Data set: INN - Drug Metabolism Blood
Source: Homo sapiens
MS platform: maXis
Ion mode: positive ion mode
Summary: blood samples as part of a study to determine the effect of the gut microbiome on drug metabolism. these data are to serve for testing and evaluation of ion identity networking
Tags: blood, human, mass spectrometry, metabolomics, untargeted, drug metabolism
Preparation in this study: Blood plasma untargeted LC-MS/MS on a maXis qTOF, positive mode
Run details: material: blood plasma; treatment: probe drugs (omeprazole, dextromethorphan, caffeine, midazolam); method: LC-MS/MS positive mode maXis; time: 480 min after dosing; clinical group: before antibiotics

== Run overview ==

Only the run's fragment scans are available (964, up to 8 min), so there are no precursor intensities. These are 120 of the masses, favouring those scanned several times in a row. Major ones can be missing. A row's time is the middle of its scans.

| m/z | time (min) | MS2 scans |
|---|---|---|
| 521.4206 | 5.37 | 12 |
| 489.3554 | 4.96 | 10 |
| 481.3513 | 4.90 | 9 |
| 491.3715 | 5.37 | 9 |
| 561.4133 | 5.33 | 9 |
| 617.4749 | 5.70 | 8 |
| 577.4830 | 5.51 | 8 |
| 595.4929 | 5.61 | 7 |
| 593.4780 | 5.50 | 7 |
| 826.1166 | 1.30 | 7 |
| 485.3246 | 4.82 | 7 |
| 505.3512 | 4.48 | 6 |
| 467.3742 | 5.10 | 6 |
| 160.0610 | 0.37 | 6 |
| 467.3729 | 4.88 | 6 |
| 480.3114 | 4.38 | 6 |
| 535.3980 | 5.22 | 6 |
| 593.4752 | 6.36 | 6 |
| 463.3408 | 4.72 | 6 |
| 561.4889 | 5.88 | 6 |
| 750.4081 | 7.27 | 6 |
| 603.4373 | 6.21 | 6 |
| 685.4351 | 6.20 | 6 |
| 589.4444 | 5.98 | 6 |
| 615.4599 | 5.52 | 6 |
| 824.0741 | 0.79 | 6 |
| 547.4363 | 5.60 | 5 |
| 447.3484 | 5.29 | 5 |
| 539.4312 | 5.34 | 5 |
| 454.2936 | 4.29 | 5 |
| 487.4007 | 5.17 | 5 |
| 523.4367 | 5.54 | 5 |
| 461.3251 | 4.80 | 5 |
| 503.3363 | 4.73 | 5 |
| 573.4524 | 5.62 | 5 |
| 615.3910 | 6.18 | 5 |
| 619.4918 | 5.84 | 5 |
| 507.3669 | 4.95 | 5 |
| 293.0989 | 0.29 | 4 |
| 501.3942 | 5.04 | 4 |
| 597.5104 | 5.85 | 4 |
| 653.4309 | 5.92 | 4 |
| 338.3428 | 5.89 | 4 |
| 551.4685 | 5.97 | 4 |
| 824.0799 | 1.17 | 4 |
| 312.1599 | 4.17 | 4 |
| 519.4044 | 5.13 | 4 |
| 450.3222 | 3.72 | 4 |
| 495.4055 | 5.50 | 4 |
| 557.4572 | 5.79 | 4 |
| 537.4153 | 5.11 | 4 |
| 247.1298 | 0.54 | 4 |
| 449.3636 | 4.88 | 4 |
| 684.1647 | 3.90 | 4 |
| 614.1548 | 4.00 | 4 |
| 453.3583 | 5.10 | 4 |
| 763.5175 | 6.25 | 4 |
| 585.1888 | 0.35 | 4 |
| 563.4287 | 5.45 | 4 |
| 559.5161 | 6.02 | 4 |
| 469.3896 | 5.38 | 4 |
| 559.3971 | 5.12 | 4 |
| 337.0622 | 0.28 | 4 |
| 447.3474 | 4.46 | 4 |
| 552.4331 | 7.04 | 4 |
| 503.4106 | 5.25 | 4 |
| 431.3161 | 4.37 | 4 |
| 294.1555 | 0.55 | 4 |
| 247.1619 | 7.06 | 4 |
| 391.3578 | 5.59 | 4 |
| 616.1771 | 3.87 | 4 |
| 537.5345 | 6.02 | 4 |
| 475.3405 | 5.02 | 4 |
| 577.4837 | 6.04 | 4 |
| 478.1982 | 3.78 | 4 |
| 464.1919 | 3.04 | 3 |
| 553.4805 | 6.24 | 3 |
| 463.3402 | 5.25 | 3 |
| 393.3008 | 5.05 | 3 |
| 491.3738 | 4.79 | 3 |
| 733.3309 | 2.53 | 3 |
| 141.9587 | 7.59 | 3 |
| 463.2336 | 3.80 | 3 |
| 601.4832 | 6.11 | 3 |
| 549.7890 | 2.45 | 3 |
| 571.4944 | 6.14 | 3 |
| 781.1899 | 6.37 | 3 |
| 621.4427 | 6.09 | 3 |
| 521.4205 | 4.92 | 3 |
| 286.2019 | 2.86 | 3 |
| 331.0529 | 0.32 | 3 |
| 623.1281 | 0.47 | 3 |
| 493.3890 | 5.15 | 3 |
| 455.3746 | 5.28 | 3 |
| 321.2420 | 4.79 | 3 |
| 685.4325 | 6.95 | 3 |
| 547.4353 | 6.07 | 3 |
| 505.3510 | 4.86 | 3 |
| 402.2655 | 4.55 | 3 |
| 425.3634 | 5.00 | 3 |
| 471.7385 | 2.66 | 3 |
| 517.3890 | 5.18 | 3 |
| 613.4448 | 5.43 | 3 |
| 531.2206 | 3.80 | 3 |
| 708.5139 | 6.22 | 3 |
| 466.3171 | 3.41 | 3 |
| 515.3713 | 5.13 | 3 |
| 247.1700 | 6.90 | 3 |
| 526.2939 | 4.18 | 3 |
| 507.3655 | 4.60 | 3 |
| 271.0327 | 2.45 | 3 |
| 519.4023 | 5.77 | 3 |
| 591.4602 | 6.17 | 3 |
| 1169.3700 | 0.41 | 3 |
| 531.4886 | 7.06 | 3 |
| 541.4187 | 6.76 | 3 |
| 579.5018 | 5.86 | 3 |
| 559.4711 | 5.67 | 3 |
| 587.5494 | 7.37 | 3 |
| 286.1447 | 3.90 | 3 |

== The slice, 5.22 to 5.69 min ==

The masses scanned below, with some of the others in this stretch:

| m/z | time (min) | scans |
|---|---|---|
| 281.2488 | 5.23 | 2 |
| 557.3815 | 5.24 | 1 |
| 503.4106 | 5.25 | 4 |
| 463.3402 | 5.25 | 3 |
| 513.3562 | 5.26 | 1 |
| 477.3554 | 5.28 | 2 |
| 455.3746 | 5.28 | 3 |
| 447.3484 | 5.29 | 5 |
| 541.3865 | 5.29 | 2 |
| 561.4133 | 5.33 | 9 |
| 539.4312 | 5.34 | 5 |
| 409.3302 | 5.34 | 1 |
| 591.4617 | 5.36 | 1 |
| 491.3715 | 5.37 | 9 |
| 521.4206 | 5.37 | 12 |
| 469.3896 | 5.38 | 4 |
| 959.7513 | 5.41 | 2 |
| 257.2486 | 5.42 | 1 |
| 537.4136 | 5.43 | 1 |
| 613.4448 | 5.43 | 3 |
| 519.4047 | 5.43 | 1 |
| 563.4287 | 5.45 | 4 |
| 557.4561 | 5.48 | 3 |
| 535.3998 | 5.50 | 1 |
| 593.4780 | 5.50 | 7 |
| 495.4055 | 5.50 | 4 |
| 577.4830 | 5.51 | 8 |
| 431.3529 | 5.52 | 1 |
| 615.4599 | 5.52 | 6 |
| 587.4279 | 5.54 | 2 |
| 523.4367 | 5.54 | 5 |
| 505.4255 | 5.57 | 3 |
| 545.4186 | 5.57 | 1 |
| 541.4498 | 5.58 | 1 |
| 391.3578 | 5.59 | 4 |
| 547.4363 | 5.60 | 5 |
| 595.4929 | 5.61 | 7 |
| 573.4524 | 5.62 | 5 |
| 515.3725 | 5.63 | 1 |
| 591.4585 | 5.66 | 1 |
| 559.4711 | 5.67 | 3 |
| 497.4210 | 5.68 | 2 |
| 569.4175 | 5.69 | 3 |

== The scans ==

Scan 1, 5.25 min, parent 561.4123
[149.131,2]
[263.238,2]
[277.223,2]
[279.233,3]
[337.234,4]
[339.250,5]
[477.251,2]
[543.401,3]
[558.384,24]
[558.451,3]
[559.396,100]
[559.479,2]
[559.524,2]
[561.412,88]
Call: Tentative composition C32H58NaO6+. A better scan would help confirm this.

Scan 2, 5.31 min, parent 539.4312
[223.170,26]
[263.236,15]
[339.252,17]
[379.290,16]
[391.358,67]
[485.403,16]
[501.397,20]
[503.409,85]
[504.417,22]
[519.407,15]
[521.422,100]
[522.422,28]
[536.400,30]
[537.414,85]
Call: C32H59O6+; most likely C32H58O6 as [M+H]+. No structure assigned.
Fragment ions: 223.170: C14H23O2+ | 263.236: C18H31O+ | 339.252: C20H35O4+ | 391.358: C26H47O2+ | 485.403: C32H53O3+ loss of 3 H2O | 503.409: C32H55O4+ loss of 2 H2O | 521.422: C32H57O5+ loss of H2O

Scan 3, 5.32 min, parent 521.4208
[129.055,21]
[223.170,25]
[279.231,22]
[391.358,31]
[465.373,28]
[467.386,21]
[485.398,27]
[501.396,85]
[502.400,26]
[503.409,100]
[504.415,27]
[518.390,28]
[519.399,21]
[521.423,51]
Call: Elutes with scan 2, and the two masses fit one molecule, C32H58O6, as [M+H]+ there and [M+H-H2O]+ here. So this ion is probably C32H57O5+.
Fragment ions: 129.055: C6H9O3+ | 223.170: C14H23O2+ | 279.231: C18H31O2+ | 391.358: C26H47O2+ | 467.386: C32H51O2+ loss of 3 H2O | 485.398: C32H53O3+ loss of 2 H2O | 503.409: C32H55O4+ loss of H2O | 521.423: C32H57O5+ (precursor)

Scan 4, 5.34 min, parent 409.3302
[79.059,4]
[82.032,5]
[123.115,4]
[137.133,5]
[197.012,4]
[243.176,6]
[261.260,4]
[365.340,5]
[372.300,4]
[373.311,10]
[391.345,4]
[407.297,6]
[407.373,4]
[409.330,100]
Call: Mass differences fit 2 H2O to 373.311, CO2 to 365.340. By mass alone: 137.133 C10H17+.

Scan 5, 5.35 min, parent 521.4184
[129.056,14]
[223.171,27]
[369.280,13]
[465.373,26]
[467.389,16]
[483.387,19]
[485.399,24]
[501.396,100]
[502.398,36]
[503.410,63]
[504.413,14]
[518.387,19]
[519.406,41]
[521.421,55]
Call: Appears at about the same time as scan 2, and together they fit one molecule, C32H58O6, as [M+H]+ there and [M+H-H2O]+ here. The ion is then C32H57O5+.
Fragment ions: 129.056: C6H9O3+ | 223.171: C14H23O2+ | 467.389: C32H51O2+ loss of 3 H2O | 485.399: C32H53O3+ loss of 2 H2O | 503.410: C32H55O4+ loss of H2O | 521.421: C32H57O5+ (precursor)

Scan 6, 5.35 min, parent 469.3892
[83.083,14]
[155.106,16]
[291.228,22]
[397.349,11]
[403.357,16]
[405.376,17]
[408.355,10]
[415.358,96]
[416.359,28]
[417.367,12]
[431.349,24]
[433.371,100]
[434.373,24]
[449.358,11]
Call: Tentative composition C28H53O5+.
Fragment ions: 155.106: C9H15O2+ | 397.349: C28H45O+ | 403.357: C27H47O2+ | 405.376: C27H49O2+ loss of CH2O2 + H2O | 415.358: C28H47O2+ loss of 3 H2O | 433.371: C28H49O3+ loss of 2 H2O

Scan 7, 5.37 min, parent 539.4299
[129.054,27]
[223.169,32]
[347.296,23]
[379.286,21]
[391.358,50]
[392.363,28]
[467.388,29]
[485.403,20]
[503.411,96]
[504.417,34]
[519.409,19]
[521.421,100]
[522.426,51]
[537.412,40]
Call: Tentative composition C32H59O6+.
Structure candidates for C32H58O6 [M+H]+, most likely first: 13,20-dioxodotriacontanedioic acid, O=C(O)CCCCCCCCCCCC(=O)CCCCCCC(=O)CCCCCCCCCCCC(=O)O 10% | something else 90%
Fragment ions: 129.054: C6H9O3+ | 223.169: C14H23O2+ | 347.296: C23H39O2+ | 379.286: C23H39O4+ | 391.358: C26H47O2+ | 467.388: C32H51O2+ | 485.403: C32H53O3+ loss of 3 H2O | 503.411: C32H55O4+ loss of 2 H2O | 521.421: C32H57O5+ loss of H2O

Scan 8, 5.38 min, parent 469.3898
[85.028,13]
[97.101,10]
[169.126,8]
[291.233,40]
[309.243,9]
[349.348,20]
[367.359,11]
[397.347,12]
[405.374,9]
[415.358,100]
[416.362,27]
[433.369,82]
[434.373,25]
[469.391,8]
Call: Tentative composition C28H53O5+.
Fragment ions: 85.028: C4H5O2+ | 97.101: C7H13+ | 309.243: C19H33O3+ | 349.348: C24H45O+ | 367.359: C24H47O2+ | 397.347: C28H45O+ | 405.374: C27H49O2+ loss of CH2O2 + H2O | 415.358: C28H47O2+ loss of 3 H2O | 433.369: C28H49O3+ loss of 2 H2O | 469.391: C28H53O5+ (precursor)

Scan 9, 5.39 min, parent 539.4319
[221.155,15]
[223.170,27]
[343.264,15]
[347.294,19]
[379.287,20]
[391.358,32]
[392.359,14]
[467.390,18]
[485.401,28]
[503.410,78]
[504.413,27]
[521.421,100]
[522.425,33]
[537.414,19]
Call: Tentative composition C32H59O6+.
Structure candidates for C32H58O6 [M+H]+, most likely first: 13,20-dioxodotriacontanedioic acid, O=C(O)CCCCCCCCCCCC(=O)CCCCCCC(=O)CCCCCCCCCCCC(=O)O 10% | something else 90%
Fragment ions: 221.155: C14H21O2+ | 223.170: C14H23O2+ | 347.294: C23H39O2+ | 379.287: C23H39O4+ | 391.358: C26H47O2+ | 467.390: C32H51O2+ | 485.401: C32H53O3+ loss of 3 H2O | 503.410: C32H55O4+ loss of 2 H2O | 521.421: C32H57O5+ loss of H2O

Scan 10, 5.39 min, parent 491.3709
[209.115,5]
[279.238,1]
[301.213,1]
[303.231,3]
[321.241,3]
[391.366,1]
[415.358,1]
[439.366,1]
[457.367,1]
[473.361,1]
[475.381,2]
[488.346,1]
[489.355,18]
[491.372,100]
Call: C28H52NaO5+; most likely C28H52O5 as [M+Na]+. No structure assigned.

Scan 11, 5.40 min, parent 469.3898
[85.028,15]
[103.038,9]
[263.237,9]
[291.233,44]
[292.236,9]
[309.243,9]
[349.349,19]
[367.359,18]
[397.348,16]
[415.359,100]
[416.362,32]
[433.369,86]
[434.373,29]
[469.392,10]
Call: Comes out with scan 10, and the two masses fit one molecule, C28H52O5, as [M+Na]+ there and [M+H]+ here. So this ion is probably C28H53O5+.
Fragment ions: 85.028: C4H5O2+ | 103.038: C4H7O3+ | 263.237: C18H31O+ | 309.243: C19H33O3+ | 349.349: C24H45O+ | 367.359: C24H47O2+ | 397.348: C28H45O+ | 415.359: C28H47O2+ loss of 3 H2O | 433.369: C28H49O3+ loss of 2 H2O | 469.392: C28H53O5+ (precursor)

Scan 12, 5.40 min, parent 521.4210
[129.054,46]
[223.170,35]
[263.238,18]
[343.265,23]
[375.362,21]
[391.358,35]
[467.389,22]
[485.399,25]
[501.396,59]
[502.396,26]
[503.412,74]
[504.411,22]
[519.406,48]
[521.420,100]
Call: Elutes with scan 2, and together they fit one molecule, C32H58O6, as [M+H]+ there and [M+H-H2O]+ here. So this ion is probably C32H57O5+.
Fragment ions: 129.054: C6H9O3+ | 223.170: C14H23O2+ | 263.238: C18H31O+ | 375.362: C26H47O+ | 391.358: C26H47O2+ | 467.389: C32H51O2+ loss of 3 H2O | 485.399: C32H53O3+ loss of 2 H2O | 503.412: C32H55O4+ loss of H2O | 521.420: C32H57O5+ (precursor)

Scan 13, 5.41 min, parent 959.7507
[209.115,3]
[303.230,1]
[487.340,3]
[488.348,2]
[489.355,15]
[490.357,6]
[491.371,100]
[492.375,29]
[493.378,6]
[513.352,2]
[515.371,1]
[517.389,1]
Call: Comes out with scan 10, and together they fit one molecule, C28H52O5, as [M+Na]+ there and [2M+Na]+ here. So this ion is probably C56H104NaO10+.

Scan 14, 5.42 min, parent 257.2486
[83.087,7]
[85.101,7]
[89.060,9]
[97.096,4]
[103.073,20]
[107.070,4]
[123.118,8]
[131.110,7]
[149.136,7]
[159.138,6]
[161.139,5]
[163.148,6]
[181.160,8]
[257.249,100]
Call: Tentative composition C16H33O2+.

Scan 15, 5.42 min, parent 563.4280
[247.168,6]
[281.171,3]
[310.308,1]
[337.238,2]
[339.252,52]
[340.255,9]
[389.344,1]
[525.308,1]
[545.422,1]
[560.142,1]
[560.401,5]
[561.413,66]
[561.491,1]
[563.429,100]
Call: C32H60NaO6+; most likely C32H60O6 as [M+Na]+. No structure assigned.

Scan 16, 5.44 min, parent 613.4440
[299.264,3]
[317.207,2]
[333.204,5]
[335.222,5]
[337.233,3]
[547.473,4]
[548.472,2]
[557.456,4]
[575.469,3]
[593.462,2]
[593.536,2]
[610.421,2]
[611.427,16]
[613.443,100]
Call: Tentative composition C38H61O6+. A better scan would help confirm this.

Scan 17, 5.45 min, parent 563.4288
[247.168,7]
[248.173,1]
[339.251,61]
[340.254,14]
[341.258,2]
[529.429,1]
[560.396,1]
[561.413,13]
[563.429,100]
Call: Tentative composition C32H60NaO6+.

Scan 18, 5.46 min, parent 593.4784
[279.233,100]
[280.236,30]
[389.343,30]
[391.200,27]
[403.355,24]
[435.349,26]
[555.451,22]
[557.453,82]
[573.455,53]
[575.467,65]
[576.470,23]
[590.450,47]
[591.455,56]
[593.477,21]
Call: Tentative composition C36H65O6+.
Fragment ions: 279.233: C18H31O2+ | 389.343: C26H45O2+ | 403.355: C27H47O2+ | 435.349: C27H47O4+ | 557.453: C36H61O4+ loss of 2 H2O | 575.467: C36H63O5+ loss of H2O | 593.477: C36H65O6+ (precursor)

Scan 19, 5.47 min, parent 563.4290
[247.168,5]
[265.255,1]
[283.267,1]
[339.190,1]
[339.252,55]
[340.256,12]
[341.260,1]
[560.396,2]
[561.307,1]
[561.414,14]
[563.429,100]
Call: Tentative composition C32H60NaO6+.

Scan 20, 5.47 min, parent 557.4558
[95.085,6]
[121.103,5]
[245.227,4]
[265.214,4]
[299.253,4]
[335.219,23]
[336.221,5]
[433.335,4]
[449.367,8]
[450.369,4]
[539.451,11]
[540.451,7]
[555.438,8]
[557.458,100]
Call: Ion formula C36H61O4+; adduct and structure open. A better scan would help confirm this.
Fragment ions: 95.085: C7H11+ | 121.103: C9H13+ | 245.227: C18H29+ | 265.214: C17H29O2+ | 335.219: C20H31O4+ | 433.335: C27H45O4+ | 449.367: C28H49O4+ | 539.451: C36H59O3+ loss of H2O | 557.458: C36H61O4+ (precursor)

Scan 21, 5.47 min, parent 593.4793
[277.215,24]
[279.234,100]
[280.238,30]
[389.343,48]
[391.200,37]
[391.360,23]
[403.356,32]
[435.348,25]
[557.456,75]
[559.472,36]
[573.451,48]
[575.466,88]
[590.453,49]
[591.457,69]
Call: Tentative composition C36H65O6+.
Fragment ions: 277.215: C18H29O2+ | 279.234: C18H31O2+ | 389.343: C26H45O2+ | 391.360: C26H47O2+ | 403.356: C27H47O2+ | 435.348: C27H47O4+ | 557.456: C36H61O4+ loss of 2 H2O | 575.466: C36H63O5+ loss of H2O

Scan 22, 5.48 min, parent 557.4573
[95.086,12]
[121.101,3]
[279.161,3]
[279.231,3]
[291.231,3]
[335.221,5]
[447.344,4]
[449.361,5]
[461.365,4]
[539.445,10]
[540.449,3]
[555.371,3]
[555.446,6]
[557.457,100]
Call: Tentative composition C36H61O4+.
Fragment ions: 95.086: C7H11+ | 121.101: C9H13+ | 279.161: C16H23O4+ | 279.231: C18H31O2+ | 291.231: C19H31O2+ | 335.221: C20H31O4+ | 447.344: C28H47O4+ | 449.361: C28H49O4+ | 461.365: C29H49O4+ loss of C7H12 | 539.445: C36H59O3+ loss of H2O | 557.457: C36H61O4+ (precursor)

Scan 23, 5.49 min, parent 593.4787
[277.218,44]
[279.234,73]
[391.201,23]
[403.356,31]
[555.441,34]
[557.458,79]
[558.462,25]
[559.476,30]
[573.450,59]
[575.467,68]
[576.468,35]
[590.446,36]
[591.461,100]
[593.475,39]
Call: Tentative composition C36H65O6+.
Fragment ions: 277.218: C18H29O2+ | 279.234: C18H31O2+ | 403.356: C27H47O2+ | 557.458: C36H61O4+ loss of 2 H2O | 575.467: C36H63O5+ loss of H2O | 593.475: C36H65O6+ (precursor)

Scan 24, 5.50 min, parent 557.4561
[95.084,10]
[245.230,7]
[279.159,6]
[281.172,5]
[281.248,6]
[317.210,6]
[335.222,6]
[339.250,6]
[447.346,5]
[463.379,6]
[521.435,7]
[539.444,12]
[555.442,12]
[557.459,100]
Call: Tentative composition C36H61O4+.
Fragment ions: 95.084: C7H11+ | 279.159: C16H23O4+ | 281.172: C16H25O4+ | 281.248: C18H33O2+ | 317.210: C20H29O3+ | 335.222: C20H31O4+ | 339.250: C20H35O4+ | 447.346: C28H47O4+ | 463.379: C29H51O4+ loss of C7H10 | 521.435: C36H57O2+ loss of 2 H2O | 539.444: C36H59O3+ loss of H2O | 557.459: C36H61O4+ (precursor)

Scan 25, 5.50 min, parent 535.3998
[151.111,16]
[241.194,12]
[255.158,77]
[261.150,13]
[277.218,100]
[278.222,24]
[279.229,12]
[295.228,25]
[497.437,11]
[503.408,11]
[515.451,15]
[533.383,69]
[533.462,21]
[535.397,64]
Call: Candidate ion formulas, none certain: C32H55O6+, score 0.88. If right, neutral C32H54O6, [M+H]+. Assuming C32H55O6+: assigned ions: 295.228 C18H31O3+, 279.229 C18H31O2+, 277.218 C18H29O2+, 261.150 C16H21O3+, 255.158 C14H23O4+, 241.194 C18H25+, 151.111 C10H15O+.

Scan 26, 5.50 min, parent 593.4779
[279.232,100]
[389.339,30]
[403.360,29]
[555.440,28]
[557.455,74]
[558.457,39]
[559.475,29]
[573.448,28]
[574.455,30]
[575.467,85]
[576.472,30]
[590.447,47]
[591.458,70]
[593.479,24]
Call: Ion formula C36H65O6+; adduct and structure open.
Fragment ions: 279.232: C18H31O2+ | 389.339: C26H45O2+ | 403.360: C27H47O2+ | 557.455: C36H61O4+ loss of 2 H2O | 575.467: C36H63O5+ loss of H2O | 593.479: C36H65O6+ (precursor)

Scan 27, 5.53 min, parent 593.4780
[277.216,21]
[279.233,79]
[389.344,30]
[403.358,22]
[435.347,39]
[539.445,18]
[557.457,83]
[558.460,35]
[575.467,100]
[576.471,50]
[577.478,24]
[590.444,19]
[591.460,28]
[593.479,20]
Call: Ion formula C36H65O6+; adduct and structure open.
Fragment ions: 277.216: C18H29O2+ | 279.233: C18H31O2+ | 389.344: C26H45O2+ | 403.358: C27H47O2+ | 435.347: C27H47O4+ | 539.445: C36H59O3+ loss of 3 H2O | 557.457: C36H61O4+ loss of 2 H2O | 575.467: C36H63O5+ loss of H2O | 593.479: C36H65O6+ (precursor)

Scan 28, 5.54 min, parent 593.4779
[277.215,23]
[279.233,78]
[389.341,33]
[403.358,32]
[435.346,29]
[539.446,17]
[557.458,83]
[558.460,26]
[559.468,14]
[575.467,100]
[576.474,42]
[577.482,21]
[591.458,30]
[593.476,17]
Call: Ion formula C36H65O6+; adduct and structure open.
Fragment ions: 277.215: C18H29O2+ | 279.233: C18H31O2+ | 389.341: C26H45O2+ | 403.358: C27H47O2+ | 435.346: C27H47O4+ | 539.446: C36H59O3+ loss of 3 H2O | 557.458: C36H61O4+ loss of 2 H2O | 575.467: C36H63O5+ loss of H2O | 593.476: C36H65O6+ (precursor)

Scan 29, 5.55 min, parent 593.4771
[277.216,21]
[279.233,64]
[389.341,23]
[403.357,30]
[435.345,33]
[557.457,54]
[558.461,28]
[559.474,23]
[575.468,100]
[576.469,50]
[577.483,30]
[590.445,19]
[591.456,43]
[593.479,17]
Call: Ion formula C36H65O6+; adduct and structure open.
Fragment ions: 277.216: C18H29O2+ | 279.233: C18H31O2+ | 389.341: C26H45O2+ | 403.357: C27H47O2+ | 435.345: C27H47O4+ | 557.457: C36H61O4+ loss of 2 H2O | 575.468: C36H63O5+ loss of H2O | 593.479: C36H65O6+ (precursor)

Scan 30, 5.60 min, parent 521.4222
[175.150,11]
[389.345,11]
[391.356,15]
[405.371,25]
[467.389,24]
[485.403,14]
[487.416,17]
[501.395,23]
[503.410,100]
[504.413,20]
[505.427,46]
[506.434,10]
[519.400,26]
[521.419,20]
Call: This mass peaks at the same time as that of scan 2, and the two masses fit one molecule, C32H58O6, as [M+H]+ there and [M+H-H2O]+ here. That would make the ion C32H57O5+.
Fragment ions: 389.345: C26H45O2+ | 391.356: C26H47O2+ | 405.371: C27H49O2+ | 467.389: C32H51O2+ loss of 3 H2O | 485.403: C32H53O3+ loss of 2 H2O | 503.410: C32H55O4+ loss of H2O | 521.419: C32H57O5+ (precursor)

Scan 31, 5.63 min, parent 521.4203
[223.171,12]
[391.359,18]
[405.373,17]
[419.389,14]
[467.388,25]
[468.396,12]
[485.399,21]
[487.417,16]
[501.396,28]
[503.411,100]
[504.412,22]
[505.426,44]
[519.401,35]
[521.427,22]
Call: This mass peaks at the same time as that of scan 2, and the two masses fit one molecule, C32H58O6, as [M+H]+ there and [M+H-H2O]+ here. That would make the ion C32H57O5+.
Fragment ions: 223.171: C14H23O2+ | 391.359: C26H47O2+ | 405.373: C27H49O2+ | 419.389: C28H51O2+ | 467.388: C32H51O2+ loss of 3 H2O | 485.399: C32H53O3+ loss of 2 H2O | 503.411: C32H55O4+ loss of H2O

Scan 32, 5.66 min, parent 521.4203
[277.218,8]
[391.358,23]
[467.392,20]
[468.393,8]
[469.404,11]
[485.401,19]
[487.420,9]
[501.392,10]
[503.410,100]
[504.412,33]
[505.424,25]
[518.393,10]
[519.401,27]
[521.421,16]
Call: This mass peaks at the same time as that of scan 2, and together they fit one molecule, C32H58O6, as [M+H]+ there and [M+H-H2O]+ here. The ion is then C32H57O5+.
Fragment ions: 277.218: C18H29O2+ | 391.358: C26H47O2+ | 467.392: C32H51O2+ loss of 3 H2O | 485.401: C32H53O3+ loss of 2 H2O | 503.410: C32H55O4+ loss of H2O | 521.421: C32H57O5+ (precursor)

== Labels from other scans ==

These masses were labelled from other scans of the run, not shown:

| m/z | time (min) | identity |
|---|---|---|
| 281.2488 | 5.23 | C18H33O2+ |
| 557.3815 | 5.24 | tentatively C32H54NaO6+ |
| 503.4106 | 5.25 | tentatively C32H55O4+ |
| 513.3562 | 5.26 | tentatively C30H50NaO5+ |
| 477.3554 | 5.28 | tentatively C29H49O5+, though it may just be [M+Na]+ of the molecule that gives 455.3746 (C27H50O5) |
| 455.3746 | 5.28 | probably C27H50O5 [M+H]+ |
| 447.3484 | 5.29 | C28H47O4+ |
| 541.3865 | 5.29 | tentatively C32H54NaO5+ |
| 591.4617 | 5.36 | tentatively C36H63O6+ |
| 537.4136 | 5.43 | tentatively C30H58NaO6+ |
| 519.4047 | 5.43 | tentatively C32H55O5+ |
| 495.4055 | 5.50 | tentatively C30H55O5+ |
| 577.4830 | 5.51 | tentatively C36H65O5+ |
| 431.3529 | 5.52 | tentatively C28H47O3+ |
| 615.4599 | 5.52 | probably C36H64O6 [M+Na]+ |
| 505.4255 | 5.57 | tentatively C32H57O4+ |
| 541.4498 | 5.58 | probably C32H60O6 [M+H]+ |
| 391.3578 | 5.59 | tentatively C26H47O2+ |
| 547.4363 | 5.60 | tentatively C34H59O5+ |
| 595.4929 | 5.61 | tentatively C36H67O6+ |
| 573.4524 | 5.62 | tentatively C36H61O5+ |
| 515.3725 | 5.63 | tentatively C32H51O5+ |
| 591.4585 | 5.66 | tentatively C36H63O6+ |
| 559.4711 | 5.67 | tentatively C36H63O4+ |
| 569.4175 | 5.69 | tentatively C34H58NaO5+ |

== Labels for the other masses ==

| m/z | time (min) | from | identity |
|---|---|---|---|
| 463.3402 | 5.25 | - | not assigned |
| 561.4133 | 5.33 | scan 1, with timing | probably [M+Na]+ of the molecule that gives 539.4312 (C32H58O6) |
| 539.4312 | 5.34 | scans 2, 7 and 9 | probably C32H58O6 [M+H]+ |
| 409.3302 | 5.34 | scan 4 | not assigned |
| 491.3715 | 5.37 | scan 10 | probably C28H52O5 [M+Na]+ |
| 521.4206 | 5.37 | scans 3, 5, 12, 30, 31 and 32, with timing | probably [M+H-H2O]+ of the molecule that gives 539.4312 (C32H58O6) |
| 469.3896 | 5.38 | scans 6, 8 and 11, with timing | probably [M+H]+ of the molecule that gives 491.3715 (C28H52O5) |
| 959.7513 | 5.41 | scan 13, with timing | probably [2M+Na]+ of the molecule that gives 491.3715 (C28H52O5) |
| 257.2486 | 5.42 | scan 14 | tentatively C16H33O2+ |
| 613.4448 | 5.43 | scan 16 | tentatively C38H61O6+ |
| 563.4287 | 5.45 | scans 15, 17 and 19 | probably C32H60O6 [M+Na]+ |
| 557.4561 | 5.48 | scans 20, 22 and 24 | probably C36H61O4+ |
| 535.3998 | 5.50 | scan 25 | not assigned |
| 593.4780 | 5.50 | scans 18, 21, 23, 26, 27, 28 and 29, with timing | probably [M+H]+ of the molecule that gives 615.4599 (C36H64O6) |
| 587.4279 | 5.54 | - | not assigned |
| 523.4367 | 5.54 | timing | probably [M+H-H2O]+ of the molecule that gives 541.4498 (C32H60O6) |
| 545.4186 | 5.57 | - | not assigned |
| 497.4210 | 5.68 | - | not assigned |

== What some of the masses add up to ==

- At 5.34 min, 3 masses probably come from one molecule, C32H58O6: 539.4312 [M+H]+, 561.4133 [M+Na]+ and 521.4206 [M+H-H2O]+.
- At 5.37 min, 3 masses probably come from one molecule, C28H52O5: 491.3715 [M+Na]+, 469.3896 [M+H]+ and 959.7513 [2M+Na]+.
- At 5.52 min, 2 masses probably come from one molecule, C36H64O6: 615.4599 [M+Na]+ and 593.4780 [M+H]+.
- At 5.58 min, 2 masses probably come from one molecule, C32H60O6: 541.4498 [M+H]+ and 523.4367 [M+H-H2O]+.